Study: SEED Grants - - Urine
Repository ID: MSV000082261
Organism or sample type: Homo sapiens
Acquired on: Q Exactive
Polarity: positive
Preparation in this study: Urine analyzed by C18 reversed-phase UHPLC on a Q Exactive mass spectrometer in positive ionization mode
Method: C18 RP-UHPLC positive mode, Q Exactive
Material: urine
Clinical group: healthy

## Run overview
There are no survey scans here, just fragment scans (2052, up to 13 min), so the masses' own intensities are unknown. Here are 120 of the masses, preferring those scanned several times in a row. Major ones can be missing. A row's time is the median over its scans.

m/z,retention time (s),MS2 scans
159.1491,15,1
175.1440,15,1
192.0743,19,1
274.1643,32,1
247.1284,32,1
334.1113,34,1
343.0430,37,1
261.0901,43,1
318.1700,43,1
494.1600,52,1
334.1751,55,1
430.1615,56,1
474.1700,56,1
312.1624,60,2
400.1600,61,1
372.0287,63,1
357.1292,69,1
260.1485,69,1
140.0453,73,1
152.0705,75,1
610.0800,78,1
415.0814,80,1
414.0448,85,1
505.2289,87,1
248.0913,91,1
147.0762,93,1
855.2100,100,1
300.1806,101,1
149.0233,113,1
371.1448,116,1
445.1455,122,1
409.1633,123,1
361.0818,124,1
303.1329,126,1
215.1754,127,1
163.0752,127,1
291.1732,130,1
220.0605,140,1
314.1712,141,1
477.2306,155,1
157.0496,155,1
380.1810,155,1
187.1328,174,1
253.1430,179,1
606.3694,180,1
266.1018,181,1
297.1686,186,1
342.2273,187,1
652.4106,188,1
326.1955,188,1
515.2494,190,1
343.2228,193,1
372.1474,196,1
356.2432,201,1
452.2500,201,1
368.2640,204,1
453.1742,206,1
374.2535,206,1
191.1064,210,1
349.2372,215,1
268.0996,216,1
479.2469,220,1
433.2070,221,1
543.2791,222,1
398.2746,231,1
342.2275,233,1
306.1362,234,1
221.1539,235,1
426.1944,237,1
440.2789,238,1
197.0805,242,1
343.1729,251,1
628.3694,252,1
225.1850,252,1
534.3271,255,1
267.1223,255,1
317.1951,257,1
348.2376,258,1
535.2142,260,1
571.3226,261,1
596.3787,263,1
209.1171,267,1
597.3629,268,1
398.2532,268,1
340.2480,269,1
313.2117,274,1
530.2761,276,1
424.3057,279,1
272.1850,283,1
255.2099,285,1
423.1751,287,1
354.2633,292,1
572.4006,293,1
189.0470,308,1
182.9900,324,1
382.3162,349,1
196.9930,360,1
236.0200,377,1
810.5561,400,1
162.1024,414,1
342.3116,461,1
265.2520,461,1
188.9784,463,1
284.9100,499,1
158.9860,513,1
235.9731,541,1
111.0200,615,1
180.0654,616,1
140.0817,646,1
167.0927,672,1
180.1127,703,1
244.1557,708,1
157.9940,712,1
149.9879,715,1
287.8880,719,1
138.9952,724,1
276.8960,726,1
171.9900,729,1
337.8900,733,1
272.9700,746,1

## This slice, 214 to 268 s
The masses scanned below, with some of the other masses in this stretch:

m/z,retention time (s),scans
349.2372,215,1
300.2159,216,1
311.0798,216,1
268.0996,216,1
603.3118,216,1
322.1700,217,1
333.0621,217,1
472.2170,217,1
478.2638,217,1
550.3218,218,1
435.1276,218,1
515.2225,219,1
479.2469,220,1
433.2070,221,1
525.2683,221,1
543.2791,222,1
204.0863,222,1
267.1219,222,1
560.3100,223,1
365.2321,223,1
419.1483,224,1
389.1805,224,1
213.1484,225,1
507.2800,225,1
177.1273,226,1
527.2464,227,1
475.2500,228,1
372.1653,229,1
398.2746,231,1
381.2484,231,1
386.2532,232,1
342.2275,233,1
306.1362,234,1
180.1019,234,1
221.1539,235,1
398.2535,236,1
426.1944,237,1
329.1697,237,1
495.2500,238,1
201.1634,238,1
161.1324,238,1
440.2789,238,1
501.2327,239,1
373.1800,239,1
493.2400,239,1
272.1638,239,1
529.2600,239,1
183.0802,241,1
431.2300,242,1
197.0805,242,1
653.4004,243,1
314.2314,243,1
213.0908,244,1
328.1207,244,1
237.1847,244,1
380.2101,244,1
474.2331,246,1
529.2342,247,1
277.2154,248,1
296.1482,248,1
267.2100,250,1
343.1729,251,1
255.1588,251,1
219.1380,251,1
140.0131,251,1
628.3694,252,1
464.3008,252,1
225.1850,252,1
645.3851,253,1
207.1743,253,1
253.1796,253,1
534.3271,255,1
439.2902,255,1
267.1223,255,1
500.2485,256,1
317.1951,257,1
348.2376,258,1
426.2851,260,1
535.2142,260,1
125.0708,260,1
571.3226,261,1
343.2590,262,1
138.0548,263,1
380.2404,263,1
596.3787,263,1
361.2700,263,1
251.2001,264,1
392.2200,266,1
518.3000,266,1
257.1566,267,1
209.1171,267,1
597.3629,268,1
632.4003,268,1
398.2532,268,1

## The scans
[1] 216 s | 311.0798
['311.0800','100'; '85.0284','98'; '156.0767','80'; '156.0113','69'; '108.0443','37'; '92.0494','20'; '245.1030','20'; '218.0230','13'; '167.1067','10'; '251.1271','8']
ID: [M+H]+ of C12H14N4O4S; best candidate, uncertain: Sulfadimethoxine, COc1cc(NS(=O)(=O)c2ccc(N)cc2)nc(OC)n1.
Possible structures for C12H14N4O4S [M+H]+ (probability): Sulfadimethoxine, COc1cc(NS(=O)(=O)c2ccc(N)cc2)nc(OC)n1 0.59; sulphamoprine, COc1cc(OC)nc(NS(=O)(=O)c2ccc(N)cc2)n1 0.15; Sulfadoxine, COc1ncnc(NS(=O)(=O)c2ccc(N)cc2)c1OC 0.10; something else 0.16
Fragment ions: 311.0800 = C12H15N4O4S+ precursor; 245.1030 = C12H13N4O2+ loss of H2O2S; 218.0230 = C6H8N3O4S+ loss of C6H7N; 167.1067 = C10H15O2+; 156.0767 = C6H10N3O2+; 156.0113 = C6H6NO2S+; 108.0443 = C6H6NO+; 92.0494 = C6H6N+; 85.0284 = C4H5O2+

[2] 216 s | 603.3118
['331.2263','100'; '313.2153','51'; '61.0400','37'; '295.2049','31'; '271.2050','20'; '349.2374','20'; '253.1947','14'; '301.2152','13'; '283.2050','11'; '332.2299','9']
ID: Ranked ion formulas (unconfirmed): C28H47N2O12+, score 0.43. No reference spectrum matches.

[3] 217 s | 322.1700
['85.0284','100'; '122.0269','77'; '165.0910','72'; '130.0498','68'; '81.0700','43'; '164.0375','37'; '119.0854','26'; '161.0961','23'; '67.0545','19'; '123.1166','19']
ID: Low-mass fragments fit 130.0498 C5H8NO3+, 123.1166 C9H15+, 119.0854 C9H11+, 85.0284 C4H5O2+, 81.0700 C6H9+, 67.0545 C5H7+. No confident formula. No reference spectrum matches.

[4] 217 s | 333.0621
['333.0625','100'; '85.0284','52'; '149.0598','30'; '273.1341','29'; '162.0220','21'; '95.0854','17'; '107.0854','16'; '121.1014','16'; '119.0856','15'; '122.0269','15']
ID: Appears at about the same time as scan 1, and the two masses fit one molecule, C12H14N4O4S, as [M+H]+ there and [M+Na]+ here. [M+Na]+ of C12H14N4O4S; best candidate, uncertain: Sulfadimethoxine, COc1cc(NS(=O)(=O)c2ccc(N)cc2)nc(OC)n1. Likely class: Benzene and substituted derivatives. Another ion of the same compound would help confirm this.
Fragment ions: 333.0625 = C12H14N4NaO4S+ precursor; 162.0220 = C5H8NO3S+; 149.0598 = C9H9O2+; 122.0269 = C3H8NO2S+; 121.1014 = C9H13+; 119.0856 = C9H11+; 107.0854 = C8H11+; 95.0854 = C7H11+; 85.0284 = C4H5O2+

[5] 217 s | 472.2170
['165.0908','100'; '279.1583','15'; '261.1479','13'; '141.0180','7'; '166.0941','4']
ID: [M+NH4]+ of C22H30O10; probably alpha-CEHC glucuronide, Cc1c(C)c2c(c(C)c1OC1OC(C(=O)O)C(O)C(O)C1O)CCC(C)(CCC(=O)O)O2 or a near isomer.
Possible structures for C22H30O10 [M+NH4]+ (probability): alpha-CEHC glucuronide, Cc1c(C)c2c(c(C)c1OC1OC(C(=O)O)C(O)C(O)C1O)CCC(C)(CCC(=O)O)O2 0.36; something else 0.64
Fragment ions: 279.1583 = C16H23O4+; 261.1479 = C16H21O3+; 165.0908 = C10H13O2+; 141.0180 = C6H5O4+

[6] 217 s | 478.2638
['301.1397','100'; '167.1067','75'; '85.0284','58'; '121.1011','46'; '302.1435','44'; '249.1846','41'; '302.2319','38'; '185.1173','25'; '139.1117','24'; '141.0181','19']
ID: Tentative composition C22H40NO10+.
Fragment ions: 302.2319 = C16H32NO4+; 249.1846 = C16H25O2+; 185.1173 = C10H17O3+; 167.1067 = C10H15O2+; 141.0181 = C6H5O4+; 139.1117 = C9H15O+; 121.1011 = C9H13+; 85.0284 = C4H5O2+

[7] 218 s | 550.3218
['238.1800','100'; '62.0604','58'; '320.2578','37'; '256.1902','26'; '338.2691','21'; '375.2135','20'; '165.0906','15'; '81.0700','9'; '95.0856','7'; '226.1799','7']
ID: Likely formula C26H47NO11 ([M+H]+, ion C26H48NO11+).
Fragment ions: 338.2691 = C20H36NO3+; 320.2578 = C20H34NO2+; 256.1902 = C14H26NO3+; 238.1800 = C14H24NO2+; 226.1799 = C13H24NO2+; 165.0906 = C10H13O2+; 95.0856 = C7H11+; 81.0700 = C6H9+; 62.0604 = C2H8NO+

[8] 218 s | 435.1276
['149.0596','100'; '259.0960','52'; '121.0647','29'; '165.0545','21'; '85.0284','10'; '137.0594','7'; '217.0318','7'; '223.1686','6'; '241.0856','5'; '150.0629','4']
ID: Likely formula C21H22O10 ([M+H]+, ion C21H23O10+).
Possible structures for C21H22O10 [M+H]+ (probability): CC(C(=O)c1ccc(OC2OC(C(=O)O)C(O)C(O)C2O)cc1O)c1ccc(O)cc1 0.23; something else 0.77
Fragment ions: 259.0960 = C15H15O4+; 241.0856 = C15H13O3+; 165.0545 = C9H9O3+; 149.0596 = C9H9O2+; 137.0594 = C8H9O2+; 121.0647 = C8H9O+; 85.0284 = C4H5O2+

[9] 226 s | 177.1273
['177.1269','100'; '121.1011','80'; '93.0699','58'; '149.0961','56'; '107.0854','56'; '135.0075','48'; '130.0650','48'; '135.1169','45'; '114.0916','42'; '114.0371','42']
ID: Ion formula C12H17O+; adduct and structure open.
Fragment ions: 177.1269 = C12H17O+ precursor; 149.0961 = C10H13O+ loss of C2H4; 135.1169 = C10H15+ loss of C2H2O; 121.1011 = C9H13+ loss of C3H4O; 107.0854 = C8H11+ loss of C4H6O; 93.0699 = C7H9+ loss of C5H8O

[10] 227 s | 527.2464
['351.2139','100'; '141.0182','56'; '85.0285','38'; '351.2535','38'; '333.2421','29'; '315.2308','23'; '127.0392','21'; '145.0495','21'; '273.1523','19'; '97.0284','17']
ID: Likely formula C24H40O11 ([M+Na]+, ion C24H40NaO11+). Another ion of the same compound would help confirm this.
Fragment ions: 351.2535 = C21H35O4+; 351.2139 = C18H32NaO5+; 333.2421 = C21H33O3+; 145.0495 = C6H9O4+; 141.0182 = C6H5O4+; 127.0392 = C6H7O3+; 97.0284 = C5H5O2+; 85.0285 = C4H5O2+

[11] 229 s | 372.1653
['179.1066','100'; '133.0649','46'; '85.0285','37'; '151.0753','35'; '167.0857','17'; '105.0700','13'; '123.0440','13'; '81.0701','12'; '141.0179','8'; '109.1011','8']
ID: Likely formula C17H22O8 ([M+NH4]+, ion C17H26NO8+).
Fragment ions: 179.1066 = C11H15O2+; 167.0857 = C13H11+; 151.0753 = C9H11O2+; 141.0179 = C6H5O4+; 133.0649 = C9H9O+; 123.0440 = C7H7O2+; 109.1011 = C8H13+; 105.0700 = C8H9+; 85.0285 = C4H5O2+; 81.0701 = C6H9+

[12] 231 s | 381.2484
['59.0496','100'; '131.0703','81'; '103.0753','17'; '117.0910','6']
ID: Likely formula C18H36O8 ([M+H]+, ion C18H37O8+). Likely class: Organooxygen compounds.
Possible structures for C18H36O8 [M+H]+ (probability): CC(O)COC(C)COC(C)COC(C)COC(C)COC(C)C(=O)O (in silico) 0.18; CC(O)COC(C)COC(C)COC(C)C(=O)OC(C)COC(C)CO 0.05; CC(O)COC(C)COC(C)COC(C)COC(C)COCCC(=O)O 0.03; something else 0.74
Fragment ions: 131.0703 = C6H11O3+; 117.0910 = C6H13O2+; 103.0753 = C5H11O2+; 59.0496 = C3H7O+

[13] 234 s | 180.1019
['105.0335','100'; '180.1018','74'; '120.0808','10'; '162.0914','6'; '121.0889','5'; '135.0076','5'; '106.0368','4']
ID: Ion formula C10H14NO2+; adduct and structure open. May be an in-source fragment.
Fragment ions: 180.1018 = C10H14NO2+ precursor; 162.0914 = C10H12NO+ loss of H2O; 120.0808 = C8H10N+ loss of C2H4O2; 105.0335 = C7H5O+ loss of C3H9NO

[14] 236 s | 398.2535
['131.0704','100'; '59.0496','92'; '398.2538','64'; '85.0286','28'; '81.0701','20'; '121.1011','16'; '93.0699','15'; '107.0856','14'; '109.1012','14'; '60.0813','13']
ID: A weak lead: CAR 14:3;O2, C21H35NO6, [M+H]+.
Fragment ions: 398.2538 = C21H36NO6+ precursor; 131.0704 = C6H11O3+; 121.1011 = C9H13+; 109.1012 = C8H13+; 107.0856 = C8H11+; 93.0699 = C7H9+; 85.0286 = C4H5O2+; 81.0701 = C6H9+; 60.0813 = C3H10N+; 59.0496 = C3H7O+

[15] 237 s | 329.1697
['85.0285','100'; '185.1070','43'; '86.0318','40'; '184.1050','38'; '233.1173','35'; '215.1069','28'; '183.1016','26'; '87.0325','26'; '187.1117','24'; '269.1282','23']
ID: Low-mass fragments fit 85.0285 C4H5O2+. No confident formula. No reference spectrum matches.

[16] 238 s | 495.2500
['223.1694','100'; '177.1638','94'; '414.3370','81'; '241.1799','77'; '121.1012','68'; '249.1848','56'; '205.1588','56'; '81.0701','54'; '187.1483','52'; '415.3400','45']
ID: Low-mass fragments fit 121.1012 C9H13+, 81.0701 C6H9+. No confident formula. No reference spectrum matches.

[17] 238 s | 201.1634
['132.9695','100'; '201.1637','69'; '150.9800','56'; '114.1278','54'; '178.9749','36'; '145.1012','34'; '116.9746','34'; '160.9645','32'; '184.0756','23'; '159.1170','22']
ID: Ion formula C15H21+; adduct and structure open. Some main peaks are unassigned, so the spectrum may be mixed.

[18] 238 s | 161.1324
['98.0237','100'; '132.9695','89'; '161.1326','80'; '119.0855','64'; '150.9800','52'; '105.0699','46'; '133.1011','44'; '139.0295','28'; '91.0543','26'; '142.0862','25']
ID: Ion formula C12H17+; adduct and structure open. This scan alone may not settle the call. Some main peaks are unassigned, so the spectrum may be mixed.

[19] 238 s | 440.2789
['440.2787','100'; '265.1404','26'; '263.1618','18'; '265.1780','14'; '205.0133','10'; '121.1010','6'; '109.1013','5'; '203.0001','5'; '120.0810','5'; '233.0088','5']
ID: Low-mass fragments fit 121.1010 C9H13+, 120.0810 C8H10N+, 109.1013 C8H13+. Commonly read as 120.0810 (phenylalanine immonium), though other structures fit. No confident formula. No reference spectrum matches.

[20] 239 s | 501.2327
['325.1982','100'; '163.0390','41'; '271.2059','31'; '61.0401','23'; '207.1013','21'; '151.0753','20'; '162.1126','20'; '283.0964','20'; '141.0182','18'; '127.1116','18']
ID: Low-mass fragments fit 162.1126 C7H16NO3+, 127.1116 C8H15O+. No confident formula. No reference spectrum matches.

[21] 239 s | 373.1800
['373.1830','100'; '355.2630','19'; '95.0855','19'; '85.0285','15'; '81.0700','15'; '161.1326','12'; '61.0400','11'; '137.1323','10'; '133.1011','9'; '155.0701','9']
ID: Low-mass fragments fit 161.1326 C12H17+, 155.0701 C8H11O3+, 137.1323 C10H17+, 133.1011 C10H13+, 95.0855 C7H11+, 85.0285 C4H5O2+, 81.0700 C6H9+. No confident formula. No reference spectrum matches.

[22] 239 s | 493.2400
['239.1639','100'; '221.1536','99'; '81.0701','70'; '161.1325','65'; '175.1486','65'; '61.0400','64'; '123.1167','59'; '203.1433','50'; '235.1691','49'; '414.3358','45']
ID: Tentative composition C26H37O9+. This scan alone may not settle the call.
Fragment ions: 239.1639 = C14H23O3+; 235.1691 = C15H23O2+; 221.1536 = C14H21O2+; 203.1433 = C14H19O+; 175.1486 = C13H19+; 161.1325 = C12H17+; 123.1167 = C9H15+; 81.0701 = C6H9+

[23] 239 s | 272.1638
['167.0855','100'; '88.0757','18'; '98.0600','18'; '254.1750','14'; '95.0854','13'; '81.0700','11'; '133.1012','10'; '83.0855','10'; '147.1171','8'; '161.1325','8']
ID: Likely formula C17H18O2 ([M+NH4]+, ion C17H22NO2+). Likely class: Benzene and substituted derivatives.
Possible structures (probability): Diphenhydramine-N-oxide, C[N+](C)([O-])CCOC(c1ccccc1)c1ccccc1 as [M+H]+ 0.08; (4-phenylphenyl)methyl butanoate, CCCC(=O)OCc1ccc(-c2ccccc2)cc1 as [M+NH4]+ 0.05; something else 0.87
Fragment ions: 167.0855 = C13H11+; 161.1325 = C12H17+; 147.1171 = C11H15+; 133.1012 = C10H13+; 95.0854 = C7H11+; 83.0855 = C6H11+; 81.0700 = C6H9+

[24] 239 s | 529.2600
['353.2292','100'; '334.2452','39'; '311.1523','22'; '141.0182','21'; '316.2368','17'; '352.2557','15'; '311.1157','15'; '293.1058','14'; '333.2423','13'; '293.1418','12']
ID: Precursor loses C6H8O6 to 353.2292. No confident formula. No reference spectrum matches.

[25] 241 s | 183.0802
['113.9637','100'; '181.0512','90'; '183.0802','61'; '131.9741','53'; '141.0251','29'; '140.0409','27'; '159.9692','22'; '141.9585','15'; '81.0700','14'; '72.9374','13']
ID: Ion formula C13H11O+; adduct and structure open. This scan alone may not settle the call. Some main peaks are unassigned, so the spectrum may be mixed.

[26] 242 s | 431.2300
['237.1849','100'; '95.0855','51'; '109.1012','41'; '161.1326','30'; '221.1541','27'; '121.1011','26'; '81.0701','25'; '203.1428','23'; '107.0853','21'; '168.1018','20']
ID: Ion formula C21H35O9+; adduct and structure open.
Fragment ions: 237.1849 = C15H25O2+; 221.1541 = C14H21O2+; 203.1428 = C14H19O+; 161.1326 = C12H17+; 121.1011 = C9H13+; 109.1012 = C8H13+; 107.0853 = C8H11+; 95.0855 = C7H11+; 81.0701 = C6H9+

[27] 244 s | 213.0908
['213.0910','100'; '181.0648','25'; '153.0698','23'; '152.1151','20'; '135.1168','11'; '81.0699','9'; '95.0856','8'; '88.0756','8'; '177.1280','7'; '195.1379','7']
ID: Ion formula C14H13O2+; adduct and structure open.

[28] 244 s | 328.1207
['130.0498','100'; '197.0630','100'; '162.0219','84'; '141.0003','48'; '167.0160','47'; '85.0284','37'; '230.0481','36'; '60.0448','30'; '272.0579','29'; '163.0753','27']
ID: Likely formula C15H21NO5S ([M+H]+, ion C15H22NO5S+). Likely class: Carboxylic acids and derivatives.
Possible structures for C15H21NO5S [M+H]+ (probability): CC(=O)NC(CSc1cc(O)c(C(C)(C)C)cc1O)C(=O)O (in silico) 0.09; CC(=O)NC(CSc1c(O)ccc(O)c1C(C)(C)C)C(=O)O (in silico) 0.03; something else 0.88
Fragment ions: 272.0579 = C11H14NO5S+ loss of C4H8; 230.0481 = C9H12NO4S+ loss of C6H10O; 197.0630 = C10H13O2S+; 167.0160 = C8H7O2S+; 163.0753 = C10H11O2+; 162.0219 = C5H8NO3S+; 141.0003 = C6H5O2S+; 130.0498 = C5H8NO3+; 85.0284 = C4H5O2+; 60.0448 = C2H6NO+

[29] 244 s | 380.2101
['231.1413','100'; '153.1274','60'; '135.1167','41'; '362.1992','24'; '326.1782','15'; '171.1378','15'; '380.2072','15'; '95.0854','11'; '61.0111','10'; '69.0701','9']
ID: Tentative composition C17H34NO6S+.
Fragment ions: 380.2072 = C17H34NO6S+ precursor; 362.1992 = C17H32NO5S+ loss of H2O; 326.1782 = C17H28NO3S+ loss of 3 H2O; 231.1413 = C12H23O2S+; 171.1378 = C10H19O2+; 153.1274 = C10H17O+; 135.1167 = C10H15+; 95.0854 = C7H11+; 69.0701 = C5H9+; 61.0111 = C2H5S+

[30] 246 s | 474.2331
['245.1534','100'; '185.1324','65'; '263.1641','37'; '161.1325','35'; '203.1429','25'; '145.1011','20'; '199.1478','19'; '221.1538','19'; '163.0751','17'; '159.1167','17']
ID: Likely formula C22H32O10 ([M+NH4]+, ion C22H36NO10+).
Fragment ions: 263.1641 = C16H23O3+; 245.1534 = C16H21O2+; 221.1538 = C14H21O2+; 203.1429 = C14H19O+; 199.1478 = C15H19+; 185.1324 = C14H17+; 163.0751 = C10H11O2+; 161.1325 = C12H17+; 159.1167 = C12H15+; 145.1011 = C11H13+

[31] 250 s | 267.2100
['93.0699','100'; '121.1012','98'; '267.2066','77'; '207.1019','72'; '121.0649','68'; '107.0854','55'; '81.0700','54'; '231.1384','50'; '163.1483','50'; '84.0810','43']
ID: Low-mass fragments fit 163.1483 C12H19+, 121.1012 C9H13+, 107.0854 C8H11+, 93.0699 C7H9+, 81.0700 C6H9+. No confident formula. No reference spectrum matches.

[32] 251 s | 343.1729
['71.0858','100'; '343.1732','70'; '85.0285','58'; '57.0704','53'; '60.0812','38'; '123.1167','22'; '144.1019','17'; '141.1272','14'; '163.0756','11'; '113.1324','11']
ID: Low-mass fragments fit 144.1019 C7H14NO2+, 141.1272 C9H17O+, 123.1167 C9H15+, 113.1324 C8H17+, 85.0285 C4H5O2+, 71.0858 C5H11+, 60.0812 C3H10N+, 57.0704 C4H9+. Commonly read as 85.0285 (the acylcarnitine marker), though other structures fit. No confident formula. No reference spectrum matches.

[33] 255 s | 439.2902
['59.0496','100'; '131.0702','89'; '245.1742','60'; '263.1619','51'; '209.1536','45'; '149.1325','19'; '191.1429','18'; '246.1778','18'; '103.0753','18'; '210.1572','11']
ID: Likely formula C21H42O9 ([M+H]+, ion C21H43O9+).
Fragment ions: 245.1742 = C13H25O4+; 209.1536 = C13H21O2+; 191.1429 = C13H19O+; 149.1325 = C11H17+; 131.0702 = C6H11O3+; 103.0753 = C5H11O2+; 59.0496 = C3H7O+

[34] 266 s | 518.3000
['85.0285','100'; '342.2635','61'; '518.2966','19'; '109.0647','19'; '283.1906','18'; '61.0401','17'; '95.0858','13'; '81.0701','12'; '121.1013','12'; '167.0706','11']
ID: Low-mass fragments fit 121.1013 C9H13+, 109.0647 C7H9O+, 95.0858 C7H11+, 85.0285 C4H5O2+, 81.0701 C6H9+. Ranked ion formulas (unconfirmed): C31H40N3O4+, score 0.25. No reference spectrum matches.

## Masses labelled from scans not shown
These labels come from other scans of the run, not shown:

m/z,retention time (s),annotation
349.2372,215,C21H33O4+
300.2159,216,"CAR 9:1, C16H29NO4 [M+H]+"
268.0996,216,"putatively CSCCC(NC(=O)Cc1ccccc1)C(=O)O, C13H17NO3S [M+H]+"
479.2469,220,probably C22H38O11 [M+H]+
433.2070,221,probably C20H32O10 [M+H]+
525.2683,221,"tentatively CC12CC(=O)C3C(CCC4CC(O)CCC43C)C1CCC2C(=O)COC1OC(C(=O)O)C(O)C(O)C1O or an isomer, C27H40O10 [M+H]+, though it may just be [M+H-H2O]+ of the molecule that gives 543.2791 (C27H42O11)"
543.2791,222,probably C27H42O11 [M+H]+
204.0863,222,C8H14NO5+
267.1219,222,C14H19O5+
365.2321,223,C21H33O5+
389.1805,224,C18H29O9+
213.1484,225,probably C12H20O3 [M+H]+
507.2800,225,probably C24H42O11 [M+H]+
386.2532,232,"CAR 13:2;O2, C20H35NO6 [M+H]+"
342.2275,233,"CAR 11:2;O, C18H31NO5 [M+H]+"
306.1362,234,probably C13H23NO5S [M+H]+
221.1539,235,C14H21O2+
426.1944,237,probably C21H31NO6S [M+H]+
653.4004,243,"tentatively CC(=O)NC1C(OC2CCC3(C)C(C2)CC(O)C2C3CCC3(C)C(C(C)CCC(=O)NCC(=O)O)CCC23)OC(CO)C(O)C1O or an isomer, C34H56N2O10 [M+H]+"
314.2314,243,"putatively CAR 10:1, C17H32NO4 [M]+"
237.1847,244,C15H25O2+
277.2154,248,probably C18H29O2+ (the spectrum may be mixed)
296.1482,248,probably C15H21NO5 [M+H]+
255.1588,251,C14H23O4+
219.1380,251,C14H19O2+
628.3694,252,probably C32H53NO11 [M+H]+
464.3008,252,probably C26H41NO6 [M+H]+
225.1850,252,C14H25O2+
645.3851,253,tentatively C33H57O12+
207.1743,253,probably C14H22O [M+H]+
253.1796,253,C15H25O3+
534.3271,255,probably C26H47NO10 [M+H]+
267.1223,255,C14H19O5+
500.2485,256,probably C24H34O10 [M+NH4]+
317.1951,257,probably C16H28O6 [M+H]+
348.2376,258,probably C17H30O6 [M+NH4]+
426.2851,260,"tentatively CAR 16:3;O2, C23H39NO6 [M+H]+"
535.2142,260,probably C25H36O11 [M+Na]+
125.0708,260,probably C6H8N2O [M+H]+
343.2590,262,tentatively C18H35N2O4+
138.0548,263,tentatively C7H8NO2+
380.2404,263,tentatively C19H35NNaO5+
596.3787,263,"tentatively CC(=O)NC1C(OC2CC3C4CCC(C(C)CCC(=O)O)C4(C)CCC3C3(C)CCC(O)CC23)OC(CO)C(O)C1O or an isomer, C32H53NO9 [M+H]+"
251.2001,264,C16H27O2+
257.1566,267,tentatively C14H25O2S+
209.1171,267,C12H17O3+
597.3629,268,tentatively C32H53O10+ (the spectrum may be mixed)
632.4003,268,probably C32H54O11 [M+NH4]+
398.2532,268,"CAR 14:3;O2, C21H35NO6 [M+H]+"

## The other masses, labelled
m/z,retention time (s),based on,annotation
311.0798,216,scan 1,"tentatively Sulfadimethoxine, C12H14N4O4S [M+H]+, often an added standard"
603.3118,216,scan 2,no label
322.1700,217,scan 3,no label
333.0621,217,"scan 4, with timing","probably [M+Na]+ of the molecule that gives 311.0798 (tentatively Sulfadimethoxine), often an added standard"
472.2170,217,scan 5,"likely alpha-CEHC glucuronide or an isomer, C22H30O10 [M+NH4]+"
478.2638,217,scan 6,tentatively C22H40NO10+
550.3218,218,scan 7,probably C26H47NO11 [M+H]+
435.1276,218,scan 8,probably C21H22O10 [M+H]+
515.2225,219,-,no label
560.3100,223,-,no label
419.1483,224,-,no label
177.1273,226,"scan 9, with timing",probably [M+H-2H2O]+ of the molecule that gives 213.1484 (C12H20O3)
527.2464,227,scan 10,probably C24H40O11 [M+Na]+
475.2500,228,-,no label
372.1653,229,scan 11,probably C17H22O8 [M+NH4]+
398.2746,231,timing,probably [M+NH4]+ of the molecule that gives 381.2484 (C18H36O8)
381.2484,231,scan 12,probably C18H36O8 [M+H]+
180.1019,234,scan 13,C10H14NO2+
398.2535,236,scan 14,"tentatively CAR 14:3;O2, C21H35NO6 [M+H]+"
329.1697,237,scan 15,no label
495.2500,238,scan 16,no label
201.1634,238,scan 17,probably C15H21+ (the spectrum may be mixed)
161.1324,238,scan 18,probably C12H17+ (the spectrum may be mixed)
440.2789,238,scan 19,no label
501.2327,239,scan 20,no label
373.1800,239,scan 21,no label
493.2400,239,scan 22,tentatively C26H37O9+
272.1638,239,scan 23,probably C17H18O2 [M+NH4]+
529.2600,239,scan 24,no label
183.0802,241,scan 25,probably C13H11O+ (the spectrum may be mixed)
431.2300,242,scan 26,C21H35O9+
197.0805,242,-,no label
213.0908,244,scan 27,probably C14H13O2+
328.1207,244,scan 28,probably C15H21NO5S [M+H]+
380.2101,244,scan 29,tentatively C17H34NO6S+
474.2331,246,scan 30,probably C22H32O10 [M+NH4]+
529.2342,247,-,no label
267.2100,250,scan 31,no label
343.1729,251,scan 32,no label
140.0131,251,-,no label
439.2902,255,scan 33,probably C21H42O9 [M+H]+
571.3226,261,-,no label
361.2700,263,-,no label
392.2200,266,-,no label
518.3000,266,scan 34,no label

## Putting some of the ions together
- At 216 s, 2 masses probably come from one molecule, tentatively Sulfadimethoxine (C12H14N4O4S), often an added standard: 311.0798 [M+H]+ and 333.0621 [M+Na]+.
- At 225 s, 2 masses probably come from one molecule, C12H20O3: 213.1484 [M+H]+ and 177.1273 [M+H-2H2O]+.
- At 231 s, 2 masses probably come from one molecule, C18H36O8: 381.2484 [M+H]+ and 398.2746 [M+NH4]+.